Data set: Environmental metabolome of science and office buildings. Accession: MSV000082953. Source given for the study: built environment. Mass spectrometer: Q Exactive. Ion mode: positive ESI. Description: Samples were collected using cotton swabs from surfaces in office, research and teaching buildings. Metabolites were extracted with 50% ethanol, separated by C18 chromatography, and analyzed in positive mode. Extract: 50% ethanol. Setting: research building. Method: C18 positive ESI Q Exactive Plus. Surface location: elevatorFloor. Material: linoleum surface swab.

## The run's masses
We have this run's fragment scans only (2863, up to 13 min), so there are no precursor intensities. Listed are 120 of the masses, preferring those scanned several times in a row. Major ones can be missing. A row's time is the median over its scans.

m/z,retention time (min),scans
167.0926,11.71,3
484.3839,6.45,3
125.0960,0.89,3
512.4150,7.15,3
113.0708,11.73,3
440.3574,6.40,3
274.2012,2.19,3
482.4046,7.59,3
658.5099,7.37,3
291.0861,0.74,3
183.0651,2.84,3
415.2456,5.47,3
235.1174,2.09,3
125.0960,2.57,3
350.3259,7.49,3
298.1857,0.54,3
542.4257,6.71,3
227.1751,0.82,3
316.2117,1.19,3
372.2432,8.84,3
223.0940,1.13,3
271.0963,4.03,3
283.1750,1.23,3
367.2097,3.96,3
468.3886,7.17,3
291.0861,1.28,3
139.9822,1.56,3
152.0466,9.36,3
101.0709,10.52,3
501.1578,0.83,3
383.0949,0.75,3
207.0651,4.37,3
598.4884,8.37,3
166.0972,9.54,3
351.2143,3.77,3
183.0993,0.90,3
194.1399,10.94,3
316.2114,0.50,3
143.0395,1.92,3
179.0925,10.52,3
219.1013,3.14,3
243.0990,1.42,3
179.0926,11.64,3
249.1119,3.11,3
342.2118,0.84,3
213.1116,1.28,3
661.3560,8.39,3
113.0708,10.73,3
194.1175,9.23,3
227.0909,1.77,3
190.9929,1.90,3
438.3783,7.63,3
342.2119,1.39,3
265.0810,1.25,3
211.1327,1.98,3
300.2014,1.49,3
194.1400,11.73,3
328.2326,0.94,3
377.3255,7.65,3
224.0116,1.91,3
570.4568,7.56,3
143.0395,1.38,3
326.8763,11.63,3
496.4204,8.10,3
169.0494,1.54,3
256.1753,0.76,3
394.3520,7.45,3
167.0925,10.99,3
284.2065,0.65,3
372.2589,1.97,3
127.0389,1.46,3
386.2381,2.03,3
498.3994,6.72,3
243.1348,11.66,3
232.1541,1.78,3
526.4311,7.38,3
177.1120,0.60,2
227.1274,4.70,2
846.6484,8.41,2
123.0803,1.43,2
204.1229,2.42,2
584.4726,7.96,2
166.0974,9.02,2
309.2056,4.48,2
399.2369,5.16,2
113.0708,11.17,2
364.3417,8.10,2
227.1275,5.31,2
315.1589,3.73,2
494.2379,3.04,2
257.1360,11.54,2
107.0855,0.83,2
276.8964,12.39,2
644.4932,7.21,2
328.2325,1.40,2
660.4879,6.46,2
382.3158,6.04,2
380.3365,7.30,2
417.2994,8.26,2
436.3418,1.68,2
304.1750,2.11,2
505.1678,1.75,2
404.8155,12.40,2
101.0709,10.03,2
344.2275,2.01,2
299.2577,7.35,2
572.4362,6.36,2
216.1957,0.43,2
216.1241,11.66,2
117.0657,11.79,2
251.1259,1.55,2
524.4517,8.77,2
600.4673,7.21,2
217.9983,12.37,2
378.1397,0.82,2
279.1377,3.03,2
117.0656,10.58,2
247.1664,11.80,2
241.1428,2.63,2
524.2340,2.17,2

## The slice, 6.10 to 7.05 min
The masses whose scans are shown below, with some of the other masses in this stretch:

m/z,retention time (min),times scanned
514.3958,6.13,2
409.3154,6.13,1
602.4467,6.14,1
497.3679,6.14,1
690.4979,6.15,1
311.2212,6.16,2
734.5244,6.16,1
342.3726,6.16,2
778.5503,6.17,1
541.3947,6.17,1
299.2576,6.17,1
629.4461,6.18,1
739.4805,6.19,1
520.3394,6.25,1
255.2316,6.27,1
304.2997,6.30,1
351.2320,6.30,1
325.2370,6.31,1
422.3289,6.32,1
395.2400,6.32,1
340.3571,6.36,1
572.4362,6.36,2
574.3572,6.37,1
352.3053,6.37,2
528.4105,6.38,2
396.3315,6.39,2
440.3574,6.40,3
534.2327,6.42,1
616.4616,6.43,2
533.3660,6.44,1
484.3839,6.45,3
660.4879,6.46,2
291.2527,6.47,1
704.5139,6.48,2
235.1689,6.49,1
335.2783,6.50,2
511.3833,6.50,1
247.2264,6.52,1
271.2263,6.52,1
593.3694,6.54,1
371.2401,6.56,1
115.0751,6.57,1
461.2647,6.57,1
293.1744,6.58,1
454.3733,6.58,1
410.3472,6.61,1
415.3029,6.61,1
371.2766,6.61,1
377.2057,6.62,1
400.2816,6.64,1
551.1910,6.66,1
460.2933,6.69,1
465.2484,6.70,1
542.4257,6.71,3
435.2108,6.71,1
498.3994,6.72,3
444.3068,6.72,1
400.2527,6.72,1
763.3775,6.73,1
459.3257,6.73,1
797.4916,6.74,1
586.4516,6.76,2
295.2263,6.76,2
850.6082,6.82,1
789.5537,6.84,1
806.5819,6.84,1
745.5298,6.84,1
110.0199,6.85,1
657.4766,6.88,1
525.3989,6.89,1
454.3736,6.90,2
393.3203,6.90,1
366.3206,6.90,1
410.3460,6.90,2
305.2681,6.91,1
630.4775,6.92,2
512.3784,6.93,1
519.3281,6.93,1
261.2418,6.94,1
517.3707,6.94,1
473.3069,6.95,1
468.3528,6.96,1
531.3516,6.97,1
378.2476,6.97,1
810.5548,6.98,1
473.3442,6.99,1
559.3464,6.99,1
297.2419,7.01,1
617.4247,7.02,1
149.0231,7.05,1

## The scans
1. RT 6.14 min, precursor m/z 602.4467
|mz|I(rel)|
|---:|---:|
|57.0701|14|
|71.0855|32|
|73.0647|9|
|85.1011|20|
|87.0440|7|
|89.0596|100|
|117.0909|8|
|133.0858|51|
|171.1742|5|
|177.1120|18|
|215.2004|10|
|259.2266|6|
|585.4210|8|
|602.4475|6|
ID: [M+NH4]+ of C29H60O11; best candidate, uncertain: CCCCCCCCCOCCOCCOCCOCCOCCOCCOCCOCCOCCOCCO. (p = 0.60).
Candidates for C29H60O11 [M+NH4]+, with the chance of each: CCCCCCCCCOCCOCCOCCOCCOCCOCCOCCOCCOCCOCCO: 0.60; other: 0.40
Peak assignments: 57.0701 C4H9+; 71.0855 C5H11+; 73.0647 C4H9O+; 85.1011 C6H13+; 87.0440 C4H7O2+; 89.0596 C4H9O2+; 117.0909 C6H13O2+; 133.0858 C6H13O3+; 171.1742 C11H23O+; 177.1120 C8H17O4+; 215.2004 C13H27O2+; 259.2266 C15H31O3+; 585.4210 C29H61O11+ (loss of NH3); 602.4475 precursor

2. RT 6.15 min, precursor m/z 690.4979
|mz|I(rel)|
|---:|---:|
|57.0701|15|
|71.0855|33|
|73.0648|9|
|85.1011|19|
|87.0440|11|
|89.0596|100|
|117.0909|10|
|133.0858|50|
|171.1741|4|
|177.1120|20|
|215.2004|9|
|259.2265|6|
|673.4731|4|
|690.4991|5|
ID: [M+NH4]+ of C33H68O13; best candidate, uncertain: CCCCCCCCCOCCOCCOCCOCCOCCOCCOCCOCCOCCOCCOCCOCCO. (p = 0.53).
Candidates for C33H68O13 [M+NH4]+, with the chance of each: CCCCCCCCCOCCOCCOCCOCCOCCOCCOCCOCCOCCOCCOCCOCCO: 0.53; other: 0.47
Peak assignments: 57.0701 C4H9+; 71.0855 C5H11+; 73.0648 C4H9O+; 85.1011 C6H13+; 87.0440 C4H7O2+; 89.0596 C4H9O2+; 117.0909 C6H13O2+; 133.0858 C6H13O3+; 171.1741 C11H23O+; 177.1120 C8H17O4+; 215.2004 C13H27O2+; 259.2265 C15H31O3+; 673.4731 C33H69O13+ (loss of NH3); 690.4991 precursor

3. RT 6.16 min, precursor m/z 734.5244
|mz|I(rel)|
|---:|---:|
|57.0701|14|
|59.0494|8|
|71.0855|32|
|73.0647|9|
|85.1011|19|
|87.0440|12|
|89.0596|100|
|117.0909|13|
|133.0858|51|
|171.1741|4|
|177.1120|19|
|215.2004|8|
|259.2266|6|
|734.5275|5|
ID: [M+NH4]+ of C35H72O14; a weak lead is CCCCCCCCCOCCOCCOCCOCCOCCOCCOCCOCCOCCOCCOCCOCCOCCO or something close to it. (p = 0.52).
Candidates for C35H72O14 [M+NH4]+, with the chance of each: CCCCCCCCCOCCOCCOCCOCCOCCOCCOCCOCCOCCOCCOCCOCCOCCO: 0.40; other: 0.60
Peak assignments: 57.0701 C4H9+; 59.0494 C3H7O+; 71.0855 C5H11+; 73.0647 C4H9O+; 85.1011 C6H13+; 87.0440 C4H7O2+; 89.0596 C4H9O2+; 117.0909 C6H13O2+; 133.0858 C6H13O3+; 171.1741 C11H23O+; 177.1120 C8H17O4+; 215.2004 C13H27O2+; 259.2266 C15H31O3+; 734.5275 precursor

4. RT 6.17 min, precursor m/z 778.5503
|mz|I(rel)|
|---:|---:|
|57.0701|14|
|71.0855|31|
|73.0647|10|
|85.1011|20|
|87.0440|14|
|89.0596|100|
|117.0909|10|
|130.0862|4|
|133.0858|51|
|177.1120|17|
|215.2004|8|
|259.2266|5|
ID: [M+NH4]+ of C37H76O15; a weak lead is CCCCCCCCCOCCOCCOCCOCCOCCOCCOCCOCCOCCOCCOCCOCCOCCOCCO or something close to it. (p = 0.51).
Candidates for C37H76O15 [M+NH4]+, with the chance of each: CCCCCCCCCOCCOCCOCCOCCOCCOCCOCCOCCOCCOCCOCCOCCOCCOCCO: 0.38; other: 0.62
Peak assignments: 57.0701 C4H9+; 71.0855 C5H11+; 73.0647 C4H9O+; 85.1011 C6H13+; 87.0440 C4H7O2+; 89.0596 C4H9O2+; 117.0909 C6H13O2+; 133.0858 C6H13O3+; 177.1120 C8H17O4+; 215.2004 C13H27O2+; 259.2266 C15H31O3+

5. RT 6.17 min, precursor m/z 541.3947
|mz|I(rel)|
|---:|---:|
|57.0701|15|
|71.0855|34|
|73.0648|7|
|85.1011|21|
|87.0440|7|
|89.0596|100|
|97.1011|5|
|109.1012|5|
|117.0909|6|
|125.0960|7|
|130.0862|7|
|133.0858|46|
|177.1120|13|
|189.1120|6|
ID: [M+H]+ of C27H56O10; a weak lead is CCCCCCCCCOCCOCCOCCOCCOCCOCCOCCOCCOCCO or something close to it. (p = 0.52).
Candidates for C27H56O10 [M+H]+, with the chance of each: CCCCCCCCCOCCOCCOCCOCCOCCOCCOCCOCCOCCO: 0.41; other: 0.59
Peak assignments: 57.0701 C4H9+; 71.0855 C5H11+; 73.0648 C4H9O+; 85.1011 C6H13+; 87.0440 C4H7O2+; 89.0596 C4H9O2+; 97.1011 C7H13+; 109.1012 C8H13+; 117.0909 C6H13O2+; 125.0960 C8H13O+; 133.0858 C6H13O3+; 177.1120 C8H17O4+; 189.1120 C9H17O4+

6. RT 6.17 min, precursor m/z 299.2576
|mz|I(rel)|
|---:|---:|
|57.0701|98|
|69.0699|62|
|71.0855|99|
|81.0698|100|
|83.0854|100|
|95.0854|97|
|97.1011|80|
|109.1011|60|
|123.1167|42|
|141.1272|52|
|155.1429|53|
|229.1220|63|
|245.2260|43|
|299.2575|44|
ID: Ion C18H35O3+, likely [M+H]+ of C18H34O3; structure open. (p = 0.84).
Peak assignments: 57.0701 C4H9+; 69.0699 C5H9+; 71.0855 C5H11+; 81.0698 C6H9+; 83.0854 C6H11+; 95.0854 C7H11+; 97.1011 C7H13+; 109.1011 C8H13+; 123.1167 C9H15+; 141.1272 C9H17O+; 155.1429 C10H19O+; 245.2260 C18H29+ (loss of 3 H2O); 299.2575 precursor

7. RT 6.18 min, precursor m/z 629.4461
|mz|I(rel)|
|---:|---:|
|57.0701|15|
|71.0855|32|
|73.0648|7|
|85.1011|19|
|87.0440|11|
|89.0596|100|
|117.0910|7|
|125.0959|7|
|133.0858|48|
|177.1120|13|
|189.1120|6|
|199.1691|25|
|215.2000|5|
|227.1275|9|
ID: [M+H]+ of C31H64O12; a weak lead is CCCCCCCCCOCCOCCOCCOCCOCCOCCOCCOCCOCCOCCOCCO or something close to it. (p = 0.52).
Candidates for C31H64O12 [M+H]+, with the chance of each: CCCCCCCCCOCCOCCOCCOCCOCCOCCOCCOCCOCCOCCOCCO: 0.38; other: 0.62
Peak assignments: 57.0701 C4H9+; 71.0855 C5H11+; 73.0648 C4H9O+; 85.1011 C6H13+; 87.0440 C4H7O2+; 89.0596 C4H9O2+; 117.0910 C6H13O2+; 125.0959 C8H13O+; 133.0858 C6H13O3+; 177.1120 C8H17O4+; 189.1120 C9H17O4+; 199.1691 C12H23O2+; 215.2000 C13H27O2+; 227.1275 C12H19O4+

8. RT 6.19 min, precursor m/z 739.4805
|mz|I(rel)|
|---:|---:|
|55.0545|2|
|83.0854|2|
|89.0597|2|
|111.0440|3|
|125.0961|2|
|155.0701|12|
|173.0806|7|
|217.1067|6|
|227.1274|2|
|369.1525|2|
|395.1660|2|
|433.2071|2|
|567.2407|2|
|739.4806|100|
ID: Comes out with scan 3, and together they fit one molecule, C35H72O14, as [M+NH4]+ there and [M+Na]+ here. The ion is then C35H72NaO14+.
Peak assignments: 55.0545 C4H7+; 83.0854 C6H11+; 89.0597 C4H9O2+; 111.0440 C6H7O2+; 125.0961 C8H13O+; 155.0701 C8H11O3+; 173.0806 C8H13O4+; 217.1067 C10H17O5+; 227.1274 C12H19O4+; 739.4806 precursor

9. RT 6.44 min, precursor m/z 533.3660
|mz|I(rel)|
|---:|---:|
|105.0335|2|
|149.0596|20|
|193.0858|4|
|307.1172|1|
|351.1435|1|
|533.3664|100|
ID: Ion C26H54NaO9+, likely [M+Na]+ of C26H54O9; structure open. This ion alone may not settle the call. (p = 0.84).
Peak assignments: 105.0335 C7H5O+; 149.0596 C9H9O2+; 193.0858 C11H13O3+; 533.3664 precursor

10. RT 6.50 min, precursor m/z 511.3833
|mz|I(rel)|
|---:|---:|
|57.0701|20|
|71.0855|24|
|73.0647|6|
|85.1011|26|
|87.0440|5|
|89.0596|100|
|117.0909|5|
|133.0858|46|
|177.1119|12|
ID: Comes out with scan 9, and together they fit one molecule, C26H54O9, as [M+Na]+ there and [M+H]+ here. [M+H]+ of C26H54O9; a weak lead is CCCCCCCCCCOCCOCCOCCOCCOCCOCCOCCOCCO or something close to it. (p = 0.62).
Peak assignments: 57.0701 C4H9+; 71.0855 C5H11+; 73.0647 C4H9O+; 85.1011 C6H13+; 87.0440 C4H7O2+; 89.0596 C4H9O2+; 117.0909 C6H13O2+; 133.0858 C6H13O3+; 177.1119 C8H17O4+

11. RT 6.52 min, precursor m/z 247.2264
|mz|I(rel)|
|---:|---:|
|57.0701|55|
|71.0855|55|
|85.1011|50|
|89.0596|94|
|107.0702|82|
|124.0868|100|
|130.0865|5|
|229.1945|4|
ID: The ion is C14H31O3+. (p = 0.99).
Peak assignments: 57.0701 C4H9+; 71.0855 C5H11+; 85.1011 C6H13+; 107.0702 C4H11O3+

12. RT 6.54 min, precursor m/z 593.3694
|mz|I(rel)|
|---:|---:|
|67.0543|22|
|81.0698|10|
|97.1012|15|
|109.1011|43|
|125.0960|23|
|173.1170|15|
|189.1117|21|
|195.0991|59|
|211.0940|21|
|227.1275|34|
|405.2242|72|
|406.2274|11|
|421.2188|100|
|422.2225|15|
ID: By mass alone: 173.1170 C9H17O3+, 125.0960 C8H13O+, 109.1011 C8H13+, 97.1012 C7H13+, 81.0698 C6H9+, 67.0543 C5H7+. No formula scored well. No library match.

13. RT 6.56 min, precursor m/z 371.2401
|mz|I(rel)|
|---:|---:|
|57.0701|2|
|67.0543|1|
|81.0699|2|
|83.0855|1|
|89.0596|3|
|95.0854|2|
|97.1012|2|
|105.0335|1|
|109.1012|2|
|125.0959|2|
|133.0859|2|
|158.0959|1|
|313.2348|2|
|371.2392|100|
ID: Ion C18H36NaO6+, likely [M+Na]+ of C18H36O6; structure open. (p = 0.87).
Peak assignments: 57.0701 C4H9+; 67.0543 C5H7+; 81.0699 C6H9+; 83.0855 C6H11+; 89.0596 C4H9O2+; 95.0854 C7H11+; 97.1012 C7H13+; 105.0335 C7H5O+; 109.1012 C8H13+; 125.0959 C8H13O+; 133.0859 C6H13O3+; 313.2348 C16H34NaO4+ (loss of C2H2O2); 371.2392 precursor

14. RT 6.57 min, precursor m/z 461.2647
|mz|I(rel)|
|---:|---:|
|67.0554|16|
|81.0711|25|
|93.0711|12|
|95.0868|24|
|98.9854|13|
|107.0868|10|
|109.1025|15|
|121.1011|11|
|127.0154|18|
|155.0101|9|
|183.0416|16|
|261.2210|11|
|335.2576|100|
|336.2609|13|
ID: [M+H]+ of C23H41O7P; a weak lead is CCC=CCC=CCC=CCCCCCCCC(=O)OCC(O)COP(=O)(O)OCC or something close to it. (p = 0.52).
Candidates for C23H41O7P [M+H]+, with the chance of each: CCC=CCC=CCC=CCCCCCCCC(=O)OCC(O)COP(=O)(O)OCC: 0.43; CCC=CCC=CCC=CCCCCCCCC(=O)OC(CO)COP(=O)(O)OCC (in silico): 0.04; other: 0.53
Peak assignments: 121.1011 C9H13+; 127.0154 C2H8O4P+; 155.0101 C3H8O5P+; 183.0416 C5H12O5P+; 261.2210 C18H29O+; 335.2576 C21H35O3+

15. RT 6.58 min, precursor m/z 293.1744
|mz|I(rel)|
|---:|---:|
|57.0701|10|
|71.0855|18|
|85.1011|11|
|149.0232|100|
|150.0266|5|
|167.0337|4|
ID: Ion C17H25O4+, likely [M+H]+ of C17H24O4; structure open. (p = 0.98).
Candidates for C17H24O4 [M+H]+, with the chance of each: monoisononyl phthalate, CC(C)CCCCCCOC(=O)c1ccccc1C(=O)O: 0.18; 2-nonoxycarbonylbenzoic acid, CCCCCCCCCOC(=O)c1ccccc1C(=O)O: 0.17; other: 0.65
Peak assignments: 57.0701 C4H9+; 71.0855 C5H11+; 85.1011 C6H13+; 149.0232 C8H5O3+; 167.0337 C8H7O4+

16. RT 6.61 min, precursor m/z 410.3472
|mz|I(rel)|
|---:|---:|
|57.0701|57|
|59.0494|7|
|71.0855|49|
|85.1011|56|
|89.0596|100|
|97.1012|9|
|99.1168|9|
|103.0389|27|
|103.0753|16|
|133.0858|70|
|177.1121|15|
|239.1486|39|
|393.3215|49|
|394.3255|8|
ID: [M+NH4]+ of C21H44O6; a weak lead is 2-[2-[2-[2-(2-undecoxyethoxy)ethoxy]ethoxy]ethoxy]ethanol, CCCCCCCCCCCOCCOCCOCCOCCOCCO or something close to it. (p = 0.55).
Peak assignments: 57.0701 C4H9+; 59.0494 C3H7O+; 71.0855 C5H11+; 85.1011 C6H13+; 97.1012 C7H13+; 99.1168 C7H15+; 103.0389 C4H7O3+; 103.0753 C5H11O2+; 239.1486 C10H23O6+; 393.3215 C21H45O6+ (loss of NH3)

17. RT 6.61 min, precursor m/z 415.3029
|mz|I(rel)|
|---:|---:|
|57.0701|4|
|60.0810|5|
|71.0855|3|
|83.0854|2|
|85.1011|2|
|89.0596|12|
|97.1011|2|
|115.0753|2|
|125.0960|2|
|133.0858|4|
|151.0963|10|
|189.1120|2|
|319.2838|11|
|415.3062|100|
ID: Elutes with scan 16, and together they fit one molecule, C21H44O6, as [M+NH4]+ there and [M+Na]+ here. From this scan alone: By mass alone: 151.0963 C6H15O4+, 133.0858 C6H13O3+, 125.0960 C8H13O+, 115.0753 C6H11O2+, 97.1011 C7H13+, 89.0596 C4H9O2+, 85.1011 C6H13+, 83.0854 C6H11+, 71.0855 C5H11+, 60.0810 C3H10N+, 57.0701 C4H9+. No formula scored well. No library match.

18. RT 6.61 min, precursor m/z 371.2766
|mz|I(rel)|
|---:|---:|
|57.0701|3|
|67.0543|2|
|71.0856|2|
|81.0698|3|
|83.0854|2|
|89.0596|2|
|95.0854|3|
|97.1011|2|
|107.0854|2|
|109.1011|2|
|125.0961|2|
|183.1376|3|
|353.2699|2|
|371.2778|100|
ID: Tentative composition C21H39O5+. (p = 0.68).
Peak assignments: 57.0701 C4H9+; 67.0543 C5H7+; 71.0856 C5H11+; 81.0698 C6H9+; 83.0854 C6H11+; 95.0854 C7H11+; 97.1011 C7H13+; 107.0854 C8H11+; 109.1011 C8H13+; 125.0961 C8H13O+; 183.1376 C11H19O2+; 371.2778 precursor

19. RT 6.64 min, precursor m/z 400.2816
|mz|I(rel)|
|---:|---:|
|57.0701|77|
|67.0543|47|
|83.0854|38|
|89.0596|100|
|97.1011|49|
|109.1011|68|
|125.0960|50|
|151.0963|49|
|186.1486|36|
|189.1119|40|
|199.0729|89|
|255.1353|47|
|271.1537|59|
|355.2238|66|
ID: Precursor loses C2H7N to 355.2238. By mass alone: 151.0963 C6H15O4+, 125.0960 C8H13O+, 109.1011 C8H13+, 97.1011 C7H13+, 89.0596 C4H9O2+, 83.0854 C6H11+, 67.0543 C5H7+, 57.0701 C4H9+. No formula scored well. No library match.

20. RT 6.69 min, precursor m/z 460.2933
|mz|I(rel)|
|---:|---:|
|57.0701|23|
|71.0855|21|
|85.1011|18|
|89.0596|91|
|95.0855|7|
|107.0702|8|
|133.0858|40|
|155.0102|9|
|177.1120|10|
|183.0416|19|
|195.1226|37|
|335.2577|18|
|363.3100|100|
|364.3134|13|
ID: [M+NH4]+ of C20H42O8S; a weak lead is CCCCCCCCCCCCOCCOCCOCCOCCOS(=O)(=O)O or something close to it. (p = 0.55).
Peak assignments: 57.0701 C4H9+; 71.0855 C5H11+; 85.1011 C6H13+; 89.0596 C4H9O2+; 95.0855 C7H11+; 107.0702 C4H11O3+; 133.0858 C6H13O3+; 177.1120 C8H17O4+; 195.1226 C8H19O5+; 363.3100 C20H43O5+ (loss of H3NO3S)

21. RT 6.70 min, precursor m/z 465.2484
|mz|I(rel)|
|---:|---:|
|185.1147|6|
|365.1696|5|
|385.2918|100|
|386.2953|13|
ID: Comes out with scan 20, and together they fit one molecule, C20H42O8S, as [M+NH4]+ there and [M+Na]+ here. So this ion is probably C20H42NaO8S+.
Candidates for C20H42O8S [M+Na]+, with the chance of each: CCCCCCCCCCCCOCCOCCOCCOCCOS(=O)(=O)O: 0.17; other: 0.83
Peak assignments: 185.1147 C8H18NaO3+; 385.2918 C20H42NaO5+ (loss of SO3)

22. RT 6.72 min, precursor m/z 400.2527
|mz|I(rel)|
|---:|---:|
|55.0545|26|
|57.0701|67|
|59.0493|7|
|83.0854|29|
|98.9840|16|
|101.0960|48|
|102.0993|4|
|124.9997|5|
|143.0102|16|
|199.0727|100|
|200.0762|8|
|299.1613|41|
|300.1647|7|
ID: [M+H]+ of C18H39O7P; best candidate, uncertain: Tri(butoxyethyl)phosphate, CCCCOCCOP(=O)(OCCOCCCC)OCCOCCCC. The selected precursor is its M+1 isotope peak. (p = 0.52)

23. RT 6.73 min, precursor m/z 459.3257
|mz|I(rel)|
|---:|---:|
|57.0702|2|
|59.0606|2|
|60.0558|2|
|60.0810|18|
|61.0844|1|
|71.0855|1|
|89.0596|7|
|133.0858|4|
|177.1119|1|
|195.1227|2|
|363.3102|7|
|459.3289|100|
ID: By mass alone: 133.0858 C6H13O3+, 89.0596 C4H9O2+, 71.0855 C5H11+, 60.0810 C3H10N+, 59.0606 C2H7N2+, 57.0702 C4H9+. No formula scored well. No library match.

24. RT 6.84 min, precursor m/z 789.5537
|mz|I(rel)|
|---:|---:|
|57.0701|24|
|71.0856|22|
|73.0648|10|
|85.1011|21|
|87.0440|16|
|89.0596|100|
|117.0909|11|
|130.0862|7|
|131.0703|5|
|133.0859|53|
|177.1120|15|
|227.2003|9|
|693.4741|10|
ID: [M+H]+ of C39H80O15; a weak lead is CCCCCCCCCCCOCCOCCOCCOCCOCCOCCOCCOCCOCCOCCOCCOCCOCCOCCO or something close to it. (p = 0.51).
Candidates for C39H80O15 [M+H]+, with the chance of each: CCCCCCCCCCCOCCOCCOCCOCCOCCOCCOCCOCCOCCOCCOCCOCCOCCOCCO: 0.34; other: 0.66
Peak assignments: 57.0701 C4H9+; 71.0856 C5H11+; 73.0648 C4H9O+; 85.1011 C6H13+; 87.0440 C4H7O2+; 89.0596 C4H9O2+; 117.0909 C6H13O2+; 131.0703 C6H11O3+; 133.0859 C6H13O3+; 177.1120 C8H17O4+; 227.2003 C14H27O2+

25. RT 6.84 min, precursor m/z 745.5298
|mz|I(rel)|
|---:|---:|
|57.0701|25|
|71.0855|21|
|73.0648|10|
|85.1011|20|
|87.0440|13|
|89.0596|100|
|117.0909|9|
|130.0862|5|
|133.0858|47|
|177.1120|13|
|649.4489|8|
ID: Tentative composition C37H77O14+. This ion alone may not settle the call. (p = 0.75).
Peak assignments: 57.0701 C4H9+; 71.0855 C5H11+; 73.0648 C4H9O+; 85.1011 C6H13+; 87.0440 C4H7O2+; 89.0596 C4H9O2+; 117.0909 C6H13O2+; 133.0858 C6H13O3+; 177.1120 C8H17O4+

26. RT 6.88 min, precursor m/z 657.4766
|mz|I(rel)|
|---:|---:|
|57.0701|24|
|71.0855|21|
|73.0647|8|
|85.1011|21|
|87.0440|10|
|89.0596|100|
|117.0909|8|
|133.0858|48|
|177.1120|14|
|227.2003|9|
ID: [M+H]+ of C33H68O12; a weak lead is CCCCCCCCCCCOCCOCCOCCOCCOCCOCCOCCOCCOCCOCCOCCO or something close to it. (p = 0.51). Class: Organooxygen compounds.
Peak assignments: 57.0701 C4H9+; 71.0855 C5H11+; 73.0647 C4H9O+; 85.1011 C6H13+; 87.0440 C4H7O2+; 89.0596 C4H9O2+; 117.0909 C6H13O2+; 133.0858 C6H13O3+; 177.1120 C8H17O4+; 227.2003 C14H27O2+

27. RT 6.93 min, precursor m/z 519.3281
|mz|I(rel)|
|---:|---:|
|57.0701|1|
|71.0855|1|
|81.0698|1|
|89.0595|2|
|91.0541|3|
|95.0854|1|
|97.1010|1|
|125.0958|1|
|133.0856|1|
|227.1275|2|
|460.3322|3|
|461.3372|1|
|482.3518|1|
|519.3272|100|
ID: Tentative composition C25H52KO8+. This ion alone may not settle the call. (p = 0.63).
Peak assignments: 57.0701 C4H9+; 71.0855 C5H11+; 81.0698 C6H9+; 89.0595 C4H9O2+; 91.0541 C7H7+; 95.0854 C7H11+; 97.1010 C7H13+; 125.0958 C8H13O+; 133.0856 C6H13O3+; 227.1275 C12H19O4+; 519.3272 precursor

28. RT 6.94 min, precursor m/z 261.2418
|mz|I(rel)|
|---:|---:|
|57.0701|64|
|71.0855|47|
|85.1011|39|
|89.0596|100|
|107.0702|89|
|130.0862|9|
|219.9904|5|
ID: [M+H]+ of C15H32O3; probably 2-(2-undecoxyethoxy)ethanol, CCCCCCCCCCCOCCOCCO or a near isomer. (p = 0.74).
Peak assignments: 57.0701 C4H9+; 71.0855 C5H11+; 85.1011 C6H13+; 107.0702 C4H11O3+

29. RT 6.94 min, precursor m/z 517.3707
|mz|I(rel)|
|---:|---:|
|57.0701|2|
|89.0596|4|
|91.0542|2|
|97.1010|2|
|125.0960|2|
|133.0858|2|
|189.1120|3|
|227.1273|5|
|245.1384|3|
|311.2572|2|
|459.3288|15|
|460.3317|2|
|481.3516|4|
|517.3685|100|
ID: By mass alone: 133.0858 C6H13O3+, 125.0960 C8H13O+, 97.1010 C7H13+, 91.0542 C7H7+, 89.0596 C4H9O2+, 57.0701 C4H9+. Ranked ion formulas (unconfirmed): C26H54NaO8+, score 0.17. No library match.

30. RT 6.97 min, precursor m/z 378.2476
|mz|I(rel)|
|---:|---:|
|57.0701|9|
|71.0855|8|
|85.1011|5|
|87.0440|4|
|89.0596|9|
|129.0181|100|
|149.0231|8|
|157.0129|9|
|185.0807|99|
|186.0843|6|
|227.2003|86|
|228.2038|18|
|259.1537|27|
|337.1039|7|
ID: [M+NH4]+ of C18H32O7; probably Tributyl citrate, CCCCOC(=O)CC(O)(CC(=O)OCCCC)C(=O)OCCCC or a near isomer. A better scan would help confirm this. (p = 0.71).
Candidates for C18H32O7 [M+NH4]+, with the chance of each: Tributyl citrate, CCCCOC(=O)CC(O)(CC(=O)OCCCC)C(=O)OCCCC: 0.47; tris(2-methylpropyl) 2-hydroxypropane-1,2,3-tricarboxylate, CC(C)COC(=O)CC(O)(CC(=O)OCC(C)C)C(=O)OCC(C)C: 0.08; CCCCOC(=O)CC(O)(CC(=O)OCC(C)C)C(=O)OCC(C)C: 0.03; other: 0.42
Peak assignments: 57.0701 C4H9+; 71.0855 C5H11+; 85.1011 C6H13+; 87.0440 C4H7O2+; 89.0596 C4H9O2+; 129.0181 C5H5O4+; 149.0231 C8H5O3+; 157.0129 C6H5O5+; 185.0807 C9H13O4+; 227.2003 C14H27O2+; 259.1537 C13H23O5+

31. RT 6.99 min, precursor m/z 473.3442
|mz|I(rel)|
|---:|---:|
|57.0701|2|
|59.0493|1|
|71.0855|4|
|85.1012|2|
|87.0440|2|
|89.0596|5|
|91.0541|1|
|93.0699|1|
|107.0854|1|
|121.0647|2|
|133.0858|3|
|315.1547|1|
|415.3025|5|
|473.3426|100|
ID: Ion C24H50NaO7+, likely [M+Na]+ of C24H50O7; structure open. This ion alone may not settle the call. (p = 0.71).
Peak assignments: 57.0701 C4H9+; 59.0493 C3H7O+; 71.0855 C5H11+; 85.1012 C6H13+; 87.0440 C4H7O2+; 91.0541 C7H7+; 93.0699 C7H9+; 107.0854 C8H11+; 121.0647 C8H9O+; 415.3025 C21H44NaO6+ (loss of C3H6O); 473.3426 precursor

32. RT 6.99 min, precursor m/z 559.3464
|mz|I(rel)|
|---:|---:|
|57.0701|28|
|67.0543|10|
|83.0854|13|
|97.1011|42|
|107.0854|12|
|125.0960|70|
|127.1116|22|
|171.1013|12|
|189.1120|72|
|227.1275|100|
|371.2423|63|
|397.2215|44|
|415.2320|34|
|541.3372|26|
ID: Tentative composition C29H51O10+.
Peak assignments: 57.0701 C4H9+; 67.0543 C5H7+; 83.0854 C6H11+; 97.1011 C7H13+; 107.0854 C8H11+; 125.0960 C8H13O+; 127.1116 C8H15O+; 171.1013 C9H15O3+; 189.1120 C9H17O4+; 227.1275 C12H19O4+; 371.2423 C20H35O6+; 397.2215 C21H33O7+; 415.2320 C21H35O8+; 541.3372 C29H49O9+ (loss of H2O)

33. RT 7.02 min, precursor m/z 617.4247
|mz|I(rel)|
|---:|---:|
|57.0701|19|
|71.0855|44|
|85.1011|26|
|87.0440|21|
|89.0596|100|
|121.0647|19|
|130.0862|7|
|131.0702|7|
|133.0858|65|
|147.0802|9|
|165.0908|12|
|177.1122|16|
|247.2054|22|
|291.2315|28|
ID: [M+H]+ of C33H60O10, probably Nonoxynol-9, CCCCCCCCCc1ccc(OCCOCCOCCOCCOCCOCCOCCOCCOCCO)cc1. (p = 0.74).
Candidates for C33H60O10 [M+H]+, with the chance of each: Nonoxynol-9, CCCCCCCCCc1ccc(OCCOCCOCCOCCOCCOCCOCCOCCOCCO)cc1: 0.74; CCC(C)CC(C)(CC)c1ccc(OCCOCCOCCOCCOCCOCCOCCOCCOCCO)cc1: 0.04; other: 0.22
Peak assignments: 57.0701 C4H9+ from *CCCC; 71.0855 C5H11+ from *CCCCC; 85.1011 C6H13+ from *CCCCCC; 87.0440 C4H7O2+; 89.0596 C4H9O2+ from *CCOCCO; 121.0647 C8H9O+; 131.0702 C6H11O3+; 133.0858 C6H13O3+ from *CCOCCOCCO; 147.0802 C10H11O+; 165.0908 C10H13O2+; 177.1122 C8H17O4+ from *CCOCCOCCOCCO; 247.2054 C17H27O+ from *CCOc1ccc(CCCCCCCCC)cc1; 291.2315 C19H31O2+ from *CCOCCOc1ccc(CCCCCCCCC)cc1

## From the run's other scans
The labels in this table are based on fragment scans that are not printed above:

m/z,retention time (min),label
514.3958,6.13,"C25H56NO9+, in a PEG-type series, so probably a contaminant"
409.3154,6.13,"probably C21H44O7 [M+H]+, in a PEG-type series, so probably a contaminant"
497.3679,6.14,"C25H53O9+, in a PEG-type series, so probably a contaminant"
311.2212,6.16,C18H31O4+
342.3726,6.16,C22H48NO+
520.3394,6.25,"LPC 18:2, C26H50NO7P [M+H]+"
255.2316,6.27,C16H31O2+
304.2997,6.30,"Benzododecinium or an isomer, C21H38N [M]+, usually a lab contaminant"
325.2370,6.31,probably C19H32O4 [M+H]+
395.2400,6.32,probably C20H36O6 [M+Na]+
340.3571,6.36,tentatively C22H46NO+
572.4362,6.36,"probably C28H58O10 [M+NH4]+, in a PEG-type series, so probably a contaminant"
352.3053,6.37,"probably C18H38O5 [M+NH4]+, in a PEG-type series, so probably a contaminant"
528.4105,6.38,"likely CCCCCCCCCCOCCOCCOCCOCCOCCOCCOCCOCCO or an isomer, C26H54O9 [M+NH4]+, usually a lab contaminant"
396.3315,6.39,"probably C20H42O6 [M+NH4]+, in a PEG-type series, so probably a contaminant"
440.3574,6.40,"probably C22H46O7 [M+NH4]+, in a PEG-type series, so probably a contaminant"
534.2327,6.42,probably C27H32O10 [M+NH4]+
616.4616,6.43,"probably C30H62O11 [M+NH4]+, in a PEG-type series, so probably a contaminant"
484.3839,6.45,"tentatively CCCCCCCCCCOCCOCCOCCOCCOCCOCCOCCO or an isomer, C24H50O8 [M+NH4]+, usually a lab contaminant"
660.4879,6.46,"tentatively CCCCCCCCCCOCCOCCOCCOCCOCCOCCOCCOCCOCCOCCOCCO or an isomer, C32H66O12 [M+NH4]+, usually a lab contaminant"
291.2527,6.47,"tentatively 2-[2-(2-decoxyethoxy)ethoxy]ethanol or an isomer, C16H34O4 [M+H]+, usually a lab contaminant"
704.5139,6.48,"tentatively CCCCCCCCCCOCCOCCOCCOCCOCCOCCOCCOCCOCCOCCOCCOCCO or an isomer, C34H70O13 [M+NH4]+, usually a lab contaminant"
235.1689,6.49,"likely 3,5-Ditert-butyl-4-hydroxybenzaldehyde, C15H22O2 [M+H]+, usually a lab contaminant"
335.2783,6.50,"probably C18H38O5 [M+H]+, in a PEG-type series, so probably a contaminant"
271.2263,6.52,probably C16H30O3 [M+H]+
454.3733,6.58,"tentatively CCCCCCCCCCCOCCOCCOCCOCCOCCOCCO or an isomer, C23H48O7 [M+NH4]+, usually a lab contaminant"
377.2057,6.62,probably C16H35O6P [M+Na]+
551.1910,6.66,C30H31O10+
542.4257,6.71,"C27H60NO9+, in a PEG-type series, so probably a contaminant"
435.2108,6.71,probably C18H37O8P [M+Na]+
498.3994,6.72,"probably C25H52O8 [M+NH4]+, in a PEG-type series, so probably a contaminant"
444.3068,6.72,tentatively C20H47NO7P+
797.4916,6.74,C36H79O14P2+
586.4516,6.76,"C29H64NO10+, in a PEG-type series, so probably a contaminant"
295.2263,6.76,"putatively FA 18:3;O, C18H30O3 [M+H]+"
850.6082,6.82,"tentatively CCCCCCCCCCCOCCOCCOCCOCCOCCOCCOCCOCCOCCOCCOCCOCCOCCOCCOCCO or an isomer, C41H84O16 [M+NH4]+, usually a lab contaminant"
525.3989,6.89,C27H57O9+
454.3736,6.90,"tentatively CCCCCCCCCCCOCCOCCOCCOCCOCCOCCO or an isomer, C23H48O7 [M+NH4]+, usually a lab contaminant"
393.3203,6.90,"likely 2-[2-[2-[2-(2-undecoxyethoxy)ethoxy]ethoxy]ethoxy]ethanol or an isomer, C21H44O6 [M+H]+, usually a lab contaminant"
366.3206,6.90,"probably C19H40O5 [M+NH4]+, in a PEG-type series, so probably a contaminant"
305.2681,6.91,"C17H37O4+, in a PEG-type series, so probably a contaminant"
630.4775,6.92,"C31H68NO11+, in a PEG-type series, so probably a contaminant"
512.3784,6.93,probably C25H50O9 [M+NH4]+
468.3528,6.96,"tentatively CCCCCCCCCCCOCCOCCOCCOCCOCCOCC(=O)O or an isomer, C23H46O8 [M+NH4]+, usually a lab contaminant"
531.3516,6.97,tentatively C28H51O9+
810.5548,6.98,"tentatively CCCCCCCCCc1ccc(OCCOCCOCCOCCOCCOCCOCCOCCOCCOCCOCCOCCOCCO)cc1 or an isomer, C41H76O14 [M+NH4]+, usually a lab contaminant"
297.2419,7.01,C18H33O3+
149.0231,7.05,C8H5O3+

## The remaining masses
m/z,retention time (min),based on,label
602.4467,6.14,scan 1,"tentatively CCCCCCCCCOCCOCCOCCOCCOCCOCCOCCOCCOCCOCCO, C29H60O11 [M+NH4]+, usually a lab contaminant"
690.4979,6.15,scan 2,"tentatively CCCCCCCCCOCCOCCOCCOCCOCCOCCOCCOCCOCCOCCOCCOCCO, C33H68O13 [M+NH4]+, usually a lab contaminant"
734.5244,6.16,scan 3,"tentatively CCCCCCCCCOCCOCCOCCOCCOCCOCCOCCOCCOCCOCCOCCOCCOCCO or an isomer, C35H72O14 [M+NH4]+, usually a lab contaminant"
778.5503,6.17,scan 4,"tentatively CCCCCCCCCOCCOCCOCCOCCOCCOCCOCCOCCOCCOCCOCCOCCOCCOCCO or an isomer, C37H76O15 [M+NH4]+, usually a lab contaminant"
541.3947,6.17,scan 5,"tentatively CCCCCCCCCOCCOCCOCCOCCOCCOCCOCCOCCOCCO or an isomer, C27H56O10 [M+H]+, usually a lab contaminant"
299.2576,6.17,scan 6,probably C18H34O3 [M+H]+
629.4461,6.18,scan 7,"tentatively CCCCCCCCCOCCOCCOCCOCCOCCOCCOCCOCCOCCOCCOCCO or an isomer, C31H64O12 [M+H]+, usually a lab contaminant"
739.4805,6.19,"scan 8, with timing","probably [M+Na]+ of the molecule that gives 734.5244 (C35H72O14), usually a lab contaminant"
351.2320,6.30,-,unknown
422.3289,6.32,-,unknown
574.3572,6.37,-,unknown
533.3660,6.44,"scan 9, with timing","probably [M+Na]+ of the molecule that gives 528.4105 (likely CCCCCCCCCCOCCOCCOCCOCCOCCOCCOCCOCCO or an isomer), usually a lab contaminant"
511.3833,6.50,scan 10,"tentatively CCCCCCCCCCOCCOCCOCCOCCOCCOCCOCCOCCO or an isomer, C26H54O9 [M+H]+, usually a lab contaminant"
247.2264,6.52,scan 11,"C14H31O3+, in a PEG-type series, so probably a contaminant"
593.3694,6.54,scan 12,unknown
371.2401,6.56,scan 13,probably C18H36O6 [M+Na]+
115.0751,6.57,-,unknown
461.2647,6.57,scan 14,"tentatively CCC=CCC=CCC=CCCCCCCCC(=O)OCC(O)COP(=O)(O)OCC or an isomer, C23H41O7P [M+H]+"
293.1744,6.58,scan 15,probably C17H24O4 [M+H]+
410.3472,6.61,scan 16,"tentatively 2-[2-[2-[2-(2-undecoxyethoxy)ethoxy]ethoxy]ethoxy]ethanol or an isomer, C21H44O6 [M+NH4]+, usually a lab contaminant"
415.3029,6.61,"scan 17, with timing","probably [M+Na]+ of the molecule that gives 410.3472 (C21H44O6), usually a lab contaminant"
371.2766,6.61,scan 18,tentatively C21H39O5+
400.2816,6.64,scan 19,unknown
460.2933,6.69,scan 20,"tentatively CCCCCCCCCCCCOCCOCCOCCOCCOS(=O)(=O)O or an isomer, C20H42O8S [M+NH4]+, usually a lab contaminant"
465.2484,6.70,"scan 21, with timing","probably [M+Na]+ of the molecule that gives 460.2933 (tentatively CCCCCCCCCCCCOCCOCCOCCOCCOS(=O)(=O)O or an isomer), usually a lab contaminant"
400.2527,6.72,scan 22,perhaps an isotope peak of C18H40O7P+
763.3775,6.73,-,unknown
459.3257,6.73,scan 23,unknown
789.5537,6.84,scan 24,"tentatively CCCCCCCCCCCOCCOCCOCCOCCOCCOCCOCCOCCOCCOCCOCCOCCOCCOCCO or an isomer, C39H80O15 [M+H]+, usually a lab contaminant"
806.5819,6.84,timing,"probably [M+NH4]+ of the molecule that gives 789.5537 (C39H80O15), usually a lab contaminant"
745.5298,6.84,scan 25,tentatively C37H77O14+
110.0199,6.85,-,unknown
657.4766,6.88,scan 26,"tentatively CCCCCCCCCCCOCCOCCOCCOCCOCCOCCOCCOCCOCCOCCOCCO or an isomer, C33H68O12 [M+H]+, usually a lab contaminant"
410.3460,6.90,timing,"probably [M+NH4]+ of the molecule that gives 393.3203 (C21H44O6), usually a lab contaminant"
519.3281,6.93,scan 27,tentatively C25H52KO8+
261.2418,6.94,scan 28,"likely 2-(2-undecoxyethoxy)ethanol or an isomer, C15H32O3 [M+H]+, usually a lab contaminant"
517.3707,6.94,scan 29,unknown
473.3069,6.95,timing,"probably [M+Na]+ of the molecule that gives 468.3528 (tentatively CCCCCCCCCCCOCCOCCOCCOCCOCCOCC(=O)O or an isomer), usually a lab contaminant"
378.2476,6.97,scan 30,"likely Tributyl citrate or an isomer, C18H32O7 [M+NH4]+, usually a lab contaminant"
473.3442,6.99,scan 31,probably C24H50O7 [M+Na]+
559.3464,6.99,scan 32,tentatively C29H51O10+
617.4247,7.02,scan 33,"likely Nonoxynol-9, C33H60O10 [M+H]+, usually a lab contaminant"

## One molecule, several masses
- At 6.16 min, 2 masses probably come from one molecule, tentatively CCCCCCCCCOCCOCCOCCOCCOCCOCCOCCOCCOCCOCCOCCOCCOCCO or an isomer (C35H72O14), usually a lab contaminant: 734.5244 [M+NH4]+ and 739.4805 [M+Na]+.
- At 6.38 min, 2 masses probably come from one molecule, likely CCCCCCCCCCOCCOCCOCCOCCOCCOCCOCCOCCO or an isomer (C26H54O9), usually a lab contaminant: 528.4105 [M+NH4]+ and 533.3660 [M+Na]+.
- At 6.61 min, 2 masses probably come from one molecule, tentatively 2-[2-[2-[2-(2-undecoxyethoxy)ethoxy]ethoxy]ethoxy]ethanol or an isomer (C21H44O6), usually a lab contaminant: 410.3472 [M+NH4]+ and 415.3029 [M+Na]+.
- At 6.69 min, 2 masses probably come from one molecule, tentatively CCCCCCCCCCCCOCCOCCOCCOCCOS(=O)(=O)O or an isomer (C20H42O8S), usually a lab contaminant: 460.2933 [M+NH4]+ and 465.2484 [M+Na]+.
- At 6.84 min, 2 masses probably come from one molecule, tentatively CCCCCCCCCCCOCCOCCOCCOCCOCCOCCOCCOCCOCCOCCOCCOCCOCCOCCO or an isomer (C39H80O15), usually a lab contaminant: 789.5537 [M+H]+ and 806.5819 [M+NH4]+.
- At 6.90 min, 2 masses probably come from one molecule, likely 2-[2-[2-[2-(2-undecoxyethoxy)ethoxy]ethoxy]ethoxy]ethanol or an isomer (C21H44O6), usually a lab contaminant: 393.3203 [M+H]+ and 410.3460 [M+NH4]+.
- At 6.96 min, 2 masses probably come from one molecule, tentatively CCCCCCCCCCCOCCOCCOCCOCCOCCOCC(=O)O or an isomer (C23H46O8), usually a lab contaminant: 468.3528 [M+NH4]+ and 473.3069 [M+Na]+.